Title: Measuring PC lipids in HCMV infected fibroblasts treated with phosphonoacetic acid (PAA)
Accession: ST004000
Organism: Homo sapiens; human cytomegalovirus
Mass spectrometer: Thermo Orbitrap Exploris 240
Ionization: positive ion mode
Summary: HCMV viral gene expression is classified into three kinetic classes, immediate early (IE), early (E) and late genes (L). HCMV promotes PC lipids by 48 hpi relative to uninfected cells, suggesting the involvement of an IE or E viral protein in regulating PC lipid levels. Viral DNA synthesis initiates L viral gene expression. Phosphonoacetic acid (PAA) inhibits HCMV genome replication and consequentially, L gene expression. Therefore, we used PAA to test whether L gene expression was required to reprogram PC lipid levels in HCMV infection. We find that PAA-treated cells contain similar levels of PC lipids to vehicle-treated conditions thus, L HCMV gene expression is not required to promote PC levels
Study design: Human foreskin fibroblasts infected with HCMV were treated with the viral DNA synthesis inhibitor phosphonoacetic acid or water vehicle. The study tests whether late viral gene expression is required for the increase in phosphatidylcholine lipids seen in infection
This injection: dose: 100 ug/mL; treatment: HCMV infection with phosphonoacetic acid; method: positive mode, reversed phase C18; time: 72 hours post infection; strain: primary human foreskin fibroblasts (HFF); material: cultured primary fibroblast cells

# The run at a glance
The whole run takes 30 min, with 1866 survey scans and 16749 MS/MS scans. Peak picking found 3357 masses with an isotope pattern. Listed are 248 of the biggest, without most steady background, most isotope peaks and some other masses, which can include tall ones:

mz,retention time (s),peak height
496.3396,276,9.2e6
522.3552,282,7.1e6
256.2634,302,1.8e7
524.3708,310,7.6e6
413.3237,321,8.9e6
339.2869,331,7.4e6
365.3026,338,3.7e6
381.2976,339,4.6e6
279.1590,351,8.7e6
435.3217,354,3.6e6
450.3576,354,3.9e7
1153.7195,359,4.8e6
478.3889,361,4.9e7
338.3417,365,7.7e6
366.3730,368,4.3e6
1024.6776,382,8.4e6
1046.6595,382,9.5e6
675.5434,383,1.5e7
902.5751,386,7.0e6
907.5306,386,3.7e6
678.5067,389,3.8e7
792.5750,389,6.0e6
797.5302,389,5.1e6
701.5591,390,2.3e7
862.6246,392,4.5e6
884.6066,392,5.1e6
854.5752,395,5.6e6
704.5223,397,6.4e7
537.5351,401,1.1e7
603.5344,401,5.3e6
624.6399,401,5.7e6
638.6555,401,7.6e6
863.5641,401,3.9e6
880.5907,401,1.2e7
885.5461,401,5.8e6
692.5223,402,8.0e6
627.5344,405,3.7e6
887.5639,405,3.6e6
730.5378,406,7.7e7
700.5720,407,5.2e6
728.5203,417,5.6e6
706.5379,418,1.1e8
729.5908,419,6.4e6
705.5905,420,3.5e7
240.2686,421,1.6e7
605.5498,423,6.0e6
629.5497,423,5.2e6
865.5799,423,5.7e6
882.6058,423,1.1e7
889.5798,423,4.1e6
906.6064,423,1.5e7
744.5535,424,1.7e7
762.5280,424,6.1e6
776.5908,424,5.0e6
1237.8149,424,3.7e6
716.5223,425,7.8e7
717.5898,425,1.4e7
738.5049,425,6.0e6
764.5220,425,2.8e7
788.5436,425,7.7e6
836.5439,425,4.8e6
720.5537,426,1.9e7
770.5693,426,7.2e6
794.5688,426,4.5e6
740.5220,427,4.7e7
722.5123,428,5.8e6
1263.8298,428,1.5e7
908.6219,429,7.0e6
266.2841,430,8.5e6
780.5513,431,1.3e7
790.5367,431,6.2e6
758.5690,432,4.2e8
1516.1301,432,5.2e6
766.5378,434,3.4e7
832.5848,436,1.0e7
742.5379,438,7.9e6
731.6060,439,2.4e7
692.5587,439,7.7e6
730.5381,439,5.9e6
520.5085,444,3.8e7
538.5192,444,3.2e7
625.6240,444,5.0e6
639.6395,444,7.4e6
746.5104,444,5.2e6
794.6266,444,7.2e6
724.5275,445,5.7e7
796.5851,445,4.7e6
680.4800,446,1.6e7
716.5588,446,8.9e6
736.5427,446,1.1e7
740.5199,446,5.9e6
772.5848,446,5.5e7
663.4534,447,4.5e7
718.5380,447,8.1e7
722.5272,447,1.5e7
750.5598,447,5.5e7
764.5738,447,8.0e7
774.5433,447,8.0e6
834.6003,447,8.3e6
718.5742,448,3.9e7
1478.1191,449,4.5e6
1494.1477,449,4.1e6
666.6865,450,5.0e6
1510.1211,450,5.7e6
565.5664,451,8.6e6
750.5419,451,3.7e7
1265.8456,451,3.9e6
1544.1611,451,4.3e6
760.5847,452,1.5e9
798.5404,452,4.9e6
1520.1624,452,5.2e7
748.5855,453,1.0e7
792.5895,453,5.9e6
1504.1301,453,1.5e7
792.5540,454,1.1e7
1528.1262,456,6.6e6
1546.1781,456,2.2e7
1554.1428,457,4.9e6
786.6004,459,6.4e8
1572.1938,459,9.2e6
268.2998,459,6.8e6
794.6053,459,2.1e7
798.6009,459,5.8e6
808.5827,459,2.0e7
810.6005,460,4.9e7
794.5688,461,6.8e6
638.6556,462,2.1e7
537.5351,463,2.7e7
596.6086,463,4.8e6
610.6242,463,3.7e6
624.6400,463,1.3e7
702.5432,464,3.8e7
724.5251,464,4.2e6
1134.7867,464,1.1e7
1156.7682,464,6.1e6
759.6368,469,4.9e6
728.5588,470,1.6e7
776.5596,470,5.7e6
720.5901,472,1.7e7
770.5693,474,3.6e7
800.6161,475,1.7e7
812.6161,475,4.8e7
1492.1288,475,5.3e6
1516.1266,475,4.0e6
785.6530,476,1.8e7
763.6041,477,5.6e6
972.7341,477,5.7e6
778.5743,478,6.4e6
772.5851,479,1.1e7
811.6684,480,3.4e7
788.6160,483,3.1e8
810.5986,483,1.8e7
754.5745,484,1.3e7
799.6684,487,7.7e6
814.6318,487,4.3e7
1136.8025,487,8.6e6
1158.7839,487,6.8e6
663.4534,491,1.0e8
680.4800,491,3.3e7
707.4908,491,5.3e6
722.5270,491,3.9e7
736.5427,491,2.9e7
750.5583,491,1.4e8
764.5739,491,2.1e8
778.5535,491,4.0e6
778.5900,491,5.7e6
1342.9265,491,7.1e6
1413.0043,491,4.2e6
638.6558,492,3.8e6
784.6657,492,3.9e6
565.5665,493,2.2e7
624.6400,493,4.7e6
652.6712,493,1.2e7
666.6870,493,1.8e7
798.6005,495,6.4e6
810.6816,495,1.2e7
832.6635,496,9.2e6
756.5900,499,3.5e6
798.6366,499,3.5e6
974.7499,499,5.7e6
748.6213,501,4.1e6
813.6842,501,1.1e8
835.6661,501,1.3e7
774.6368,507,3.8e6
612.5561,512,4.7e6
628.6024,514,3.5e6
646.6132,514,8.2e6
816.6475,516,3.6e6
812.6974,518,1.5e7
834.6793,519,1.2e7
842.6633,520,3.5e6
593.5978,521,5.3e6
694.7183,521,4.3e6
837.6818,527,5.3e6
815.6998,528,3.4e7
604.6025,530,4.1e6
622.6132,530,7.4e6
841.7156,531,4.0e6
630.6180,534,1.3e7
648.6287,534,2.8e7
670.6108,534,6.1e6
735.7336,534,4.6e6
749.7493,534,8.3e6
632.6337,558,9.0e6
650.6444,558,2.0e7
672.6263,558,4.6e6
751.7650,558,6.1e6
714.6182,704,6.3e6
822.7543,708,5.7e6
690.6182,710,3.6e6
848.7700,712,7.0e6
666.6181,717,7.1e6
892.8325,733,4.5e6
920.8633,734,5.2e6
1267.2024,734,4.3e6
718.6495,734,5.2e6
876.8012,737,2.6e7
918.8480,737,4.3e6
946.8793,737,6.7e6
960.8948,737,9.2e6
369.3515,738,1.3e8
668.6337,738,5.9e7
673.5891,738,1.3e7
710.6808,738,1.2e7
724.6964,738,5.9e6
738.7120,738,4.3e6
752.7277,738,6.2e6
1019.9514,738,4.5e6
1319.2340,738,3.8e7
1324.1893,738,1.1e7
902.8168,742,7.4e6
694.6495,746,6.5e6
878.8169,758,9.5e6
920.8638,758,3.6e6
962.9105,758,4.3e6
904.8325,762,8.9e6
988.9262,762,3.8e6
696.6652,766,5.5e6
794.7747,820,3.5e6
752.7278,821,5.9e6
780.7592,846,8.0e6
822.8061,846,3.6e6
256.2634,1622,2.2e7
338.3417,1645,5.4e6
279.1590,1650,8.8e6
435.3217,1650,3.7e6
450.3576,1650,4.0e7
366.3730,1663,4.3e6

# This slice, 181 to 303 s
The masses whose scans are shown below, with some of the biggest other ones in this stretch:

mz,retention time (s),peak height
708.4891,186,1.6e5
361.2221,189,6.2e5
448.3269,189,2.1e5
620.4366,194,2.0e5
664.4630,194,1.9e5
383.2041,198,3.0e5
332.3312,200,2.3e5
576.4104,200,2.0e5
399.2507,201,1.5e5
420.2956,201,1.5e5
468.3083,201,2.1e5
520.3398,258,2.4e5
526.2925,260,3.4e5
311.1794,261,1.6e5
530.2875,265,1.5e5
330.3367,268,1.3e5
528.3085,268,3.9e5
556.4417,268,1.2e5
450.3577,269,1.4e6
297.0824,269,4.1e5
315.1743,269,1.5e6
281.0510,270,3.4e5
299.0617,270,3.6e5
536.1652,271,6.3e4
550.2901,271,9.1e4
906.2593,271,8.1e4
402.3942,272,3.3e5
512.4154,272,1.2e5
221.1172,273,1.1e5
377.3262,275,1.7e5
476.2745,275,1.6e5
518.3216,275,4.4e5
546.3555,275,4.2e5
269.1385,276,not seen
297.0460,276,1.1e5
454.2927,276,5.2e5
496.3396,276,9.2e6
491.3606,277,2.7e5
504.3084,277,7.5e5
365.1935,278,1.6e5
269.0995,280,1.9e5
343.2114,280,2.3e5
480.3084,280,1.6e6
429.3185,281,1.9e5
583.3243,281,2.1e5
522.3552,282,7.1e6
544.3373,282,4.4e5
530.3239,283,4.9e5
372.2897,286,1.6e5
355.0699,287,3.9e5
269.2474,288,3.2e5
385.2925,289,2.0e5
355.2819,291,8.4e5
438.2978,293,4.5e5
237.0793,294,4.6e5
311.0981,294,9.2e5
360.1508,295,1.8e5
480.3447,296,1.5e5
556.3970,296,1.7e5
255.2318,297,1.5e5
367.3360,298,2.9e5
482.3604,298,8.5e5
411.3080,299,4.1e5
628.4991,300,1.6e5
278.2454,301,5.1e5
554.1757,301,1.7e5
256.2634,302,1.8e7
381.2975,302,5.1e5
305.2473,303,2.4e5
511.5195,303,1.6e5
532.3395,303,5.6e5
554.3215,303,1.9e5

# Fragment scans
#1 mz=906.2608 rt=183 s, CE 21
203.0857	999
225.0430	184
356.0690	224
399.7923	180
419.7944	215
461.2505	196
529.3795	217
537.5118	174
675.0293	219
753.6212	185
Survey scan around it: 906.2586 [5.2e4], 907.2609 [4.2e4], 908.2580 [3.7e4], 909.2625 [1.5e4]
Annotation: Reads as siloxane background ion. A better scan would help confirm this. (p = 0.93)

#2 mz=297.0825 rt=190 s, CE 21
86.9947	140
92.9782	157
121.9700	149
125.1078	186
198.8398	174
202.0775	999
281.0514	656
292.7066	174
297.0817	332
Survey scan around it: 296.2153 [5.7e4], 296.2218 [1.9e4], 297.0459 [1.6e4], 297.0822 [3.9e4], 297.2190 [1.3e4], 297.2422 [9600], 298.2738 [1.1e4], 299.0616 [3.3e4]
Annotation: Reads as siloxane background ion. A better scan would help confirm this. (p = 0.93) The spectrum may be mixed.

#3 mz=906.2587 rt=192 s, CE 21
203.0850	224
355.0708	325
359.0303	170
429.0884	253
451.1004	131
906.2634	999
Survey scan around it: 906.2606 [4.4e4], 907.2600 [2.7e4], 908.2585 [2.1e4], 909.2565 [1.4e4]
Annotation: Reads as siloxane background ion. A better scan would help confirm this. (p = 0.93)

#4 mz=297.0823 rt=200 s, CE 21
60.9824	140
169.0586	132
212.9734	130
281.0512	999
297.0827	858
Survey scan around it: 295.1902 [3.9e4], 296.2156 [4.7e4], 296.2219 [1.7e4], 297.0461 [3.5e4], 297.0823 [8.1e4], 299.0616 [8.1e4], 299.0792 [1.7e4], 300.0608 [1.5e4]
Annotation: Reads as siloxane background ion. A better scan would help confirm this. (p = 0.93)

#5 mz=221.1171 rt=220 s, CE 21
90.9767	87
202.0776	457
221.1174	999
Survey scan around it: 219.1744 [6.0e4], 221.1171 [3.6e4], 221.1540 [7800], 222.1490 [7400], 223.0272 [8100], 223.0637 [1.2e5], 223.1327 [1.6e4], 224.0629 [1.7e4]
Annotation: Best ion formula, uncertain: C13H17O3+. May be an in-source fragment.

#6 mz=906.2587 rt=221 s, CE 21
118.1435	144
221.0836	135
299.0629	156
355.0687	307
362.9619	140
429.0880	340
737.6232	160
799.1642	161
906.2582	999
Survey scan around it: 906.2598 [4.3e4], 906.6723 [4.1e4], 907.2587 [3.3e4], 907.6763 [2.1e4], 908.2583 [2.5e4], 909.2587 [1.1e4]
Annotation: Reads as siloxane background ion. A better scan would help confirm this. (p = 0.93)

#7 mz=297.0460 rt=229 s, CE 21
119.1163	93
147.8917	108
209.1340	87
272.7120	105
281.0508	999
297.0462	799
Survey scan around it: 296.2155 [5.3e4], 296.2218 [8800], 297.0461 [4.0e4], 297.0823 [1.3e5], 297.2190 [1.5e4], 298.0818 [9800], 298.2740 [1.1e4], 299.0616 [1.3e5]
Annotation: Reads as siloxane background ion. A better scan would help confirm this. (p = 0.93) The spectrum may be mixed.

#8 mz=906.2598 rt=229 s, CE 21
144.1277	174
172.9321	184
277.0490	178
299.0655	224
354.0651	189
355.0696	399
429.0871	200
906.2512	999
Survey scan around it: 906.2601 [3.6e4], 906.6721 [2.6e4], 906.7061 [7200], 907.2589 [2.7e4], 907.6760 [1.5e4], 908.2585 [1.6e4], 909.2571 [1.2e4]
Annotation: Reads as siloxane background ion. A better scan would help confirm this. (p = 0.93)

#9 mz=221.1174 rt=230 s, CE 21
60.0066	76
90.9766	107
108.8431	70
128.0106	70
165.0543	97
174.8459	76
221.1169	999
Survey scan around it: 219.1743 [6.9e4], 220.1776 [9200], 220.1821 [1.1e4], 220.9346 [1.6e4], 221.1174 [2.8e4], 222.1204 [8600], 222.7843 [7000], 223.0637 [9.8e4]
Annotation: Best ion formula, uncertain: C13H17O3+. May be an in-source fragment.

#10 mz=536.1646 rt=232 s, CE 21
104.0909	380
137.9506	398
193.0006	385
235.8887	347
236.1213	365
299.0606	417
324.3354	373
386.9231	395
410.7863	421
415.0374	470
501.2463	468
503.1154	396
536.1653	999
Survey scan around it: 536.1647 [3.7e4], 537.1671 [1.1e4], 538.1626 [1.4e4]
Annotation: Reads as siloxane background ion. A better scan would help confirm this. (p = 0.93)

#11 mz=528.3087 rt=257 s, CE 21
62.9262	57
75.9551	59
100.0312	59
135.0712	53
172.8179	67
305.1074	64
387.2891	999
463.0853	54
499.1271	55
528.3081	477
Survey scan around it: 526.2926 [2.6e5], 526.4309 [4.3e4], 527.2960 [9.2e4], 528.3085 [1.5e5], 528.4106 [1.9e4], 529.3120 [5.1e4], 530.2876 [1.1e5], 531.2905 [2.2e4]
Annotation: Lipid: LPE 22:5 (C27H46NO7P, [M+H]+).
Fragment ions:
528.3081: C27H47NO7P+ precursor
387.2891: C25H39O3+

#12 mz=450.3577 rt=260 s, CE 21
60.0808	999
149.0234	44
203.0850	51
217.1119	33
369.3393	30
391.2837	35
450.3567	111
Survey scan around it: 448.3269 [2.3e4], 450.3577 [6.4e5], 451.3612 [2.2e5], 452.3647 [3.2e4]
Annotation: The ion is C27H48NO4+. (p = 0.97).
Fragment ions:
450.3567: C27H48NO4+ precursor
149.0234: C8H5O3+
60.0808: C3H10N+

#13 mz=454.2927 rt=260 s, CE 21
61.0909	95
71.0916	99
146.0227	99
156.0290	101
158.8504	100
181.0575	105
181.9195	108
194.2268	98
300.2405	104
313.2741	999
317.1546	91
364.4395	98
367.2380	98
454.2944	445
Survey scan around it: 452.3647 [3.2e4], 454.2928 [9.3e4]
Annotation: LPE 16:0, C21H44NO7P, [M+H]+; lysophosphatidylethanolamine by its class-specific fragments.
Fragment ions:
454.2944: C21H45NO7P+ precursor
313.2741: C19H37O3+
156.0290: C6H6NO4+

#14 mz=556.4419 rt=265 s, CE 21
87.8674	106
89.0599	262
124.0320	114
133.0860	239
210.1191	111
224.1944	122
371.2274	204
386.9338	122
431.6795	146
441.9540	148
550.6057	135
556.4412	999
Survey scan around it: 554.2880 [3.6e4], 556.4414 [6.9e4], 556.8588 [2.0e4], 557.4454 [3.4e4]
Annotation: [M+NH4]+ of C28H58O9; a weak lead is Octaethylene glycol monododecyl ether, CCCCCCCCCCCCOCCOCCOCCOCCOCCOCCOCCOCCO or something close to it.

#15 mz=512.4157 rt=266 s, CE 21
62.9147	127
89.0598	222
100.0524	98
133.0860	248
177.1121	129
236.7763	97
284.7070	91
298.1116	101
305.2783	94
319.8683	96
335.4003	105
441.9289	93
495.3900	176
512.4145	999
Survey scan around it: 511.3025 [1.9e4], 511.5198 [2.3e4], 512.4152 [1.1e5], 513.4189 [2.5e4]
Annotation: Best ion formula, uncertain: C26H58NO8+. A better scan would help confirm this. (p = 0.71).
Structure candidates for C26H54O8 [M+NH4]+, most likely first:
Dodecylheptaglycol, CCCCCCCCCCCCOCCOCCOCCOCCOCCOCCOCCO: 21%
something else: 79%
Fragment ions:
512.4145: C26H58NO8+ precursor
495.3900: C26H55O8+ (NH3 lost)
177.1121: C8H17O4+
133.0860: C6H13O3+
89.0598: C4H9O2+

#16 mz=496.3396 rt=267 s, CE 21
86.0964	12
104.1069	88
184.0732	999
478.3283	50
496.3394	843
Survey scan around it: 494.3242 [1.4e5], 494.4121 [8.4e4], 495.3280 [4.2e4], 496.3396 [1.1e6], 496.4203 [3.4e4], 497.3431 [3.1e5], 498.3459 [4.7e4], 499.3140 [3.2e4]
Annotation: The ion is C24H51NO7P+. (p = 0.99).
Fragment ions:
496.3394: C24H51NO7P+ precursor
478.3283: C24H49NO6P+ (H2O lost)
184.0732: C5H15NO4P+
104.1069: C5H14NO+

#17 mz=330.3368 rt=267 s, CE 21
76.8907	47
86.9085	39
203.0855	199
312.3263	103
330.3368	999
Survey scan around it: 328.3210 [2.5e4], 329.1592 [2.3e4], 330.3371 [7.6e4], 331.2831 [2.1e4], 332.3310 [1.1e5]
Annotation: Best ion formula, uncertain: C20H44NO2+.

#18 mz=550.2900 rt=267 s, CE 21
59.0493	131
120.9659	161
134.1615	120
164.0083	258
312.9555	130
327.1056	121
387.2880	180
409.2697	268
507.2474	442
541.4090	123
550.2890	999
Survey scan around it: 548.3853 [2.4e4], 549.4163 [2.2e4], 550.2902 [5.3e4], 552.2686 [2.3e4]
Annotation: Comes out with scan 11, and the two masses fit one molecule, C27H46NO7P, as [M+H]+ there and [M+Na]+ here. The ion is then C27H46NNaO7P+.

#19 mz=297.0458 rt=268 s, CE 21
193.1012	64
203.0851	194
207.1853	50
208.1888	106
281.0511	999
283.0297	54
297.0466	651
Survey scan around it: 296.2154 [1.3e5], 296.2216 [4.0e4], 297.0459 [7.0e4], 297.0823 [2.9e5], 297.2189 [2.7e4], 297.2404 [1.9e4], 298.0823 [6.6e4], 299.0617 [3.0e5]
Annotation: Reads as siloxane background ion. (p = 0.95) The spectrum may be mixed.

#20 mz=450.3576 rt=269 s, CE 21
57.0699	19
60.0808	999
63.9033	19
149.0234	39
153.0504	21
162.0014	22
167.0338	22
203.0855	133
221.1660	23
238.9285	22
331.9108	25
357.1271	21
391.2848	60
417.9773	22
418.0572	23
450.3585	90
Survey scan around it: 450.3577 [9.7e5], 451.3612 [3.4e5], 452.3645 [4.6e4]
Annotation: The ion is C27H48NO4+. (p = 0.97).
Fragment ions:
450.3585: C27H48NO4+ precursor
391.2848: C24H39O4+ (C3H9N lost)
60.0808: C3H10N+

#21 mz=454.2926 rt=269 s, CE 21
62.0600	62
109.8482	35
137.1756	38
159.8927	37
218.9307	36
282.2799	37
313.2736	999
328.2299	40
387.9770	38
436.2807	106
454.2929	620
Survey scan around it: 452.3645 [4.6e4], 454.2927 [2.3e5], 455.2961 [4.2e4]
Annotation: LPE 16:0, C21H44NO7P, [M+H]+; lysophosphatidylethanolamine by its class-specific fragments.
Fragment ions:
454.2929: C21H45NO7P+ precursor
313.2736: C19H37O3+
62.0600: C2H8NO+

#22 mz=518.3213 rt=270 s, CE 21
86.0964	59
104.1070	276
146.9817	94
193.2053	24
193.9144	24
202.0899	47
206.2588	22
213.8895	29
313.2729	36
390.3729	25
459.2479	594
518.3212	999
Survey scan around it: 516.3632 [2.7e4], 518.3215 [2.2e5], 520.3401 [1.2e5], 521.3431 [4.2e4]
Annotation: C24H50NO7P, seen as [M+Na]+: LPC 16:0.
Fragment ions:
518.3212: C24H50NNaO7P+ precursor
459.2479: C21H41NaO7P+ (C3H9N lost)
313.2729: C19H37O3+
146.9817: C2H5NaO4P+
104.1070: C5H14NO+
86.0964: C5H12N+

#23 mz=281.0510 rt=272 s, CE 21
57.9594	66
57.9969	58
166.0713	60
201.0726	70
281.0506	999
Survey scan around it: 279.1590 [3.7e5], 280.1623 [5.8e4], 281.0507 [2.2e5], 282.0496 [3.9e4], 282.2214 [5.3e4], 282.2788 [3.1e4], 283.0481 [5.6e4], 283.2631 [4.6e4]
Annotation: Best ion formula, uncertain: C20H10P+. May be an in-source fragment.

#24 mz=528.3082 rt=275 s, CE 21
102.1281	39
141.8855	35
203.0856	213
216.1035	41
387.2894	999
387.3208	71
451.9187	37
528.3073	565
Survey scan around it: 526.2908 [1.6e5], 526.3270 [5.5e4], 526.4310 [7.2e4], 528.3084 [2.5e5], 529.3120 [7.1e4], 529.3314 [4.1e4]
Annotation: Fragments are those of a lysophosphatidylethanolamine. Mass fits LPE 22:5, C27H46NO7P, as [M+H]+.
Fragment ions:
528.3073: C27H47NO7P+ precursor
387.2894: C25H39O3+
203.0856: C16H11+

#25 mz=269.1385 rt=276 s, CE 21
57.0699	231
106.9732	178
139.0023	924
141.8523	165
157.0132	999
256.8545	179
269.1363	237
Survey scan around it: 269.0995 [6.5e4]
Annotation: C14H21O5+; most likely C14H20O5 as [M+H]+. No structure assigned. (p = 0.91). Likely class: Furans.
Fragment ions:
269.1363: C14H21O5+ precursor
157.0132: C6H5O5+
57.0699: C4H9+

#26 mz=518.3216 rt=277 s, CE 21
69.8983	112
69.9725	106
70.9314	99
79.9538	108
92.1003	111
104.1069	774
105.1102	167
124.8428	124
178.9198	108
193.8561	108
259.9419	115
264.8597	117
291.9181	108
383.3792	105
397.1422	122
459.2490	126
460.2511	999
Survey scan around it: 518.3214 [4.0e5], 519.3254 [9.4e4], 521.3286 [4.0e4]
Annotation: The ion is C24H50NNaO7P+. Some main peaks are unassigned, so the spectrum may be mixed.

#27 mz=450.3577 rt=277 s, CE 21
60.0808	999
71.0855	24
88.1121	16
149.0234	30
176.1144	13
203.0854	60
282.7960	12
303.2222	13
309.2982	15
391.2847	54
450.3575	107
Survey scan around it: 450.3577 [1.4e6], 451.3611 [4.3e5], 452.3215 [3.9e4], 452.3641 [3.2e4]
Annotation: The ion is C27H48NO4+. (p = 0.97).
Fragment ions:
450.3575: C27H48NO4+ precursor
391.2847: C24H39O4+ (C3H9N lost)
60.0808: C3H10N+

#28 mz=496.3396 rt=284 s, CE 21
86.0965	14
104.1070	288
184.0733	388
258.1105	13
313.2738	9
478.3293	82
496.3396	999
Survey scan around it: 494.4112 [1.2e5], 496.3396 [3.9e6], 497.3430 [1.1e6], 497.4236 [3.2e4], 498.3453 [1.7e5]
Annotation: This mass peaks at the same time as that of scan 22, and the two masses fit one molecule, C24H50NO7P, as [M+Na]+ there and [M+H]+ here. LPC 16:0, C24H50NO7P, [M+H]+; lysophosphatidylcholine by its class-specific fragments.
Fragment ions:
496.3396: C24H51NO7P+ precursor
478.3293: C24H49NO6P+ (H2O lost)
184.0733: C5H15NO4P+
104.1070: C5H14NO+

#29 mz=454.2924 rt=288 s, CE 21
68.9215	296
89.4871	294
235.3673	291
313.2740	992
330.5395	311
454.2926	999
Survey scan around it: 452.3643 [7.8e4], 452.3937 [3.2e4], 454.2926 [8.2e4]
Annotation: The ion is C21H45NO7P+. A better scan would help confirm this.

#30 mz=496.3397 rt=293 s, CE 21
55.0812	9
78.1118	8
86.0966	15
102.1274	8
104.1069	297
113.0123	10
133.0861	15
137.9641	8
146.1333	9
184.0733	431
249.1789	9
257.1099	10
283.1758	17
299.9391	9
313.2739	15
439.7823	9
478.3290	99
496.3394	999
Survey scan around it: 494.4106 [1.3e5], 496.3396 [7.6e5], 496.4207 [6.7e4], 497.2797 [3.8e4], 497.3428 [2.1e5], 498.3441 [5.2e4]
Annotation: This mass peaks at the same time as that of scan 22, and the two masses fit one molecule, C24H50NO7P, as [M+Na]+ there and [M+H]+ here. Lipid: LPC 16:0 (C24H50NO7P, [M+H]+).
Fragment ions:
496.3394: C24H51NO7P+ precursor
478.3290: C24H49NO6P+ (H2O lost)
184.0733: C5H15NO4P+
104.1069: C5H14NO+

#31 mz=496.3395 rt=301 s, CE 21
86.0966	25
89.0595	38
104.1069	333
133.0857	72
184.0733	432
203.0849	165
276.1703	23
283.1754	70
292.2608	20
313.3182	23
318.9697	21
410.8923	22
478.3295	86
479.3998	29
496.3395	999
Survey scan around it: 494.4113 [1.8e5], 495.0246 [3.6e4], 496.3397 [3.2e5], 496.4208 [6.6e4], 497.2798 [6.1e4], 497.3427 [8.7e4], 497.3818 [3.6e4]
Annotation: This mass peaks at the same time as that of scan 22, and the two masses fit one molecule, C24H50NO7P, as [M+Na]+ there and [M+H]+ here. [M+H]+ of LPC 16:0, C24H50NO7P (rule-based lipid annotation). The spectrum gives chain length, not branching or attachment site.
Fragment ions:
496.3395: C24H51NO7P+ precursor
478.3295: C24H49NO6P+ (H2O lost)
184.0733: C5H15NO4P+
104.1069: C5H14NO+
86.0966: C5H12N+

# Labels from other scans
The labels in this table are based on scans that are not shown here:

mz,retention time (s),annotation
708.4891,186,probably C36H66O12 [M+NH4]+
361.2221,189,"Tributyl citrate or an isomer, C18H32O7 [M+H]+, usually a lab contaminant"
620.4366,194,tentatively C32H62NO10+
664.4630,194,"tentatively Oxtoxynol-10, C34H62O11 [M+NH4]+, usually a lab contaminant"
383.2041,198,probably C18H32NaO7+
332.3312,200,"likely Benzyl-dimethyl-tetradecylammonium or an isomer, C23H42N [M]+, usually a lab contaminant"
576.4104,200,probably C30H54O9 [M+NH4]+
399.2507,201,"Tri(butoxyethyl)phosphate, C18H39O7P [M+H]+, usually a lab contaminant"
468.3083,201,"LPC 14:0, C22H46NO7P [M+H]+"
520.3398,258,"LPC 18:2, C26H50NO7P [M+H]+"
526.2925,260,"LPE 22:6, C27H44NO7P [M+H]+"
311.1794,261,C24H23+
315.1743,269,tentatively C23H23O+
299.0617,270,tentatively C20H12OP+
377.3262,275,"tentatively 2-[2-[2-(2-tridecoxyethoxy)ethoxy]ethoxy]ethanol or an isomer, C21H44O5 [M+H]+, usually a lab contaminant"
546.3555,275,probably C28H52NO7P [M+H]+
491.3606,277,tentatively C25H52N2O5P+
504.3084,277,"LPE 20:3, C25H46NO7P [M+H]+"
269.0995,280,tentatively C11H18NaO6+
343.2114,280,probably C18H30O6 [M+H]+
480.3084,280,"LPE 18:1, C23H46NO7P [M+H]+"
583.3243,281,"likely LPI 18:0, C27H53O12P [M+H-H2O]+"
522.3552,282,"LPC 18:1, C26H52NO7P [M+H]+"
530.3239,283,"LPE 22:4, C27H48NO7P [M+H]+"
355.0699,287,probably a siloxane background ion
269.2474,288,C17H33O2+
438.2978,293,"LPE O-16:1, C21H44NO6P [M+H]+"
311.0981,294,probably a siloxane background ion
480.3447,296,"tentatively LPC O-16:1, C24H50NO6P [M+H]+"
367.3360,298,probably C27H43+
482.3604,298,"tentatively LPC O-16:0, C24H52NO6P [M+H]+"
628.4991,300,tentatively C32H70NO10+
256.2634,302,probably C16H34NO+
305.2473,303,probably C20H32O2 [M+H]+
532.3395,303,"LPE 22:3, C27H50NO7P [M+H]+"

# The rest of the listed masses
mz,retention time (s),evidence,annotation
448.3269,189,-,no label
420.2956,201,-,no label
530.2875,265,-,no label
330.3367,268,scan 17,tentatively C20H44NO2+
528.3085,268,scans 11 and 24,"LPE 22:5, C27H46NO7P [M+H]+"
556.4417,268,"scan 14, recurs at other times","tentatively Octaethylene glycol monododecyl ether or an isomer, C28H58O9 [M+NH4]+, usually a lab contaminant (perhaps background, or a peak's tail)"
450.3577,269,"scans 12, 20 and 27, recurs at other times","C27H48NO4+ (perhaps background, or a peak's tail)"
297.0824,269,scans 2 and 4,probably a siloxane background ion
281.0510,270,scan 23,tentatively C20H10P+
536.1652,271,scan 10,probably a siloxane background ion
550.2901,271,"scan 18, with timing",probably [M+Na]+ of the molecule that gives 528.3085 (LPE 22:5)
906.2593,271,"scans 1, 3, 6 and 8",probably a siloxane background ion
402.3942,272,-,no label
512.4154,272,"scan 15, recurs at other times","tentatively C26H58NO8+ (perhaps background, or a peak's tail)"
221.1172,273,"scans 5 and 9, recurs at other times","tentatively C13H17O3+ (perhaps background, or a peak's tail)"
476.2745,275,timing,probably [M+Na]+ of the molecule that gives 454.2927 (LPE 16:0)
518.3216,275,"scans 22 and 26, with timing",probably [M+Na]+ of the molecule that gives 496.3396 (LPC 16:0)
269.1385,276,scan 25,"probably C14H20O5 [M+H]+ (not in the survey scan, so doubtful)"
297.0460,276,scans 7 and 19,probably a siloxane background ion
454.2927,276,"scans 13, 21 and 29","LPE 16:0, C21H44NO7P [M+H]+"
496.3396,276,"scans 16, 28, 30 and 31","LPC 16:0, C24H50NO7P [M+H]+"
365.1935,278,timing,probably [M+Na]+ of the molecule that gives 343.2114 (C18H30O6)
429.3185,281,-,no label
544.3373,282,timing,probably [M+Na]+ of the molecule that gives 522.3552 (LPC 18:1)
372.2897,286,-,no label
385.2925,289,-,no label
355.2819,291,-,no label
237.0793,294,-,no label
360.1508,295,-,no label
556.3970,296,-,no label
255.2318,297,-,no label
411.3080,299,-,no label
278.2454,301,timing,probably [M+Na]+ of the molecule that gives 256.2634 (C16H33NO)
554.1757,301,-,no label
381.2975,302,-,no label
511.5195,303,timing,probably [2M+H]+ of the molecule that gives 256.2634 (C16H33NO)
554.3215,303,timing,probably [M+Na]+ of the molecule that gives 532.3395 (LPE 22:3)

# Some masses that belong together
- At 268 s, 2 masses probably come from one molecule, LPE 22:5 (C27H46NO7P): 528.3085 [M+H]+ and 550.2901 [M+Na]+.
- At 276 s, 2 masses probably come from one molecule, LPC 16:0 (C24H50NO7P): 496.3396 [M+H]+ and 518.3216 [M+Na]+.
- At 276 s, 2 masses probably come from one molecule, LPE 16:0 (C21H44NO7P): 454.2927 [M+H]+ and 476.2745 [M+Na]+.
- At 280 s, 2 masses probably come from one molecule, C18H30O6: 343.2114 [M+H]+ and 365.1935 [M+Na]+.
- At 282 s, 2 masses probably come from one molecule, LPC 18:1 (C26H52NO7P): 522.3552 [M+H]+ and 544.3373 [M+Na]+.
- At 302 s, 3 masses probably come from one molecule, C16H33NO: 256.2634 [M+H]+, 278.2454 [M+Na]+ and 511.5195 [2M+H]+.
- At 303 s, 2 masses probably come from one molecule, LPE 22:3 (C27H50NO7P): 532.3395 [M+H]+ and 554.3215 [M+Na]+.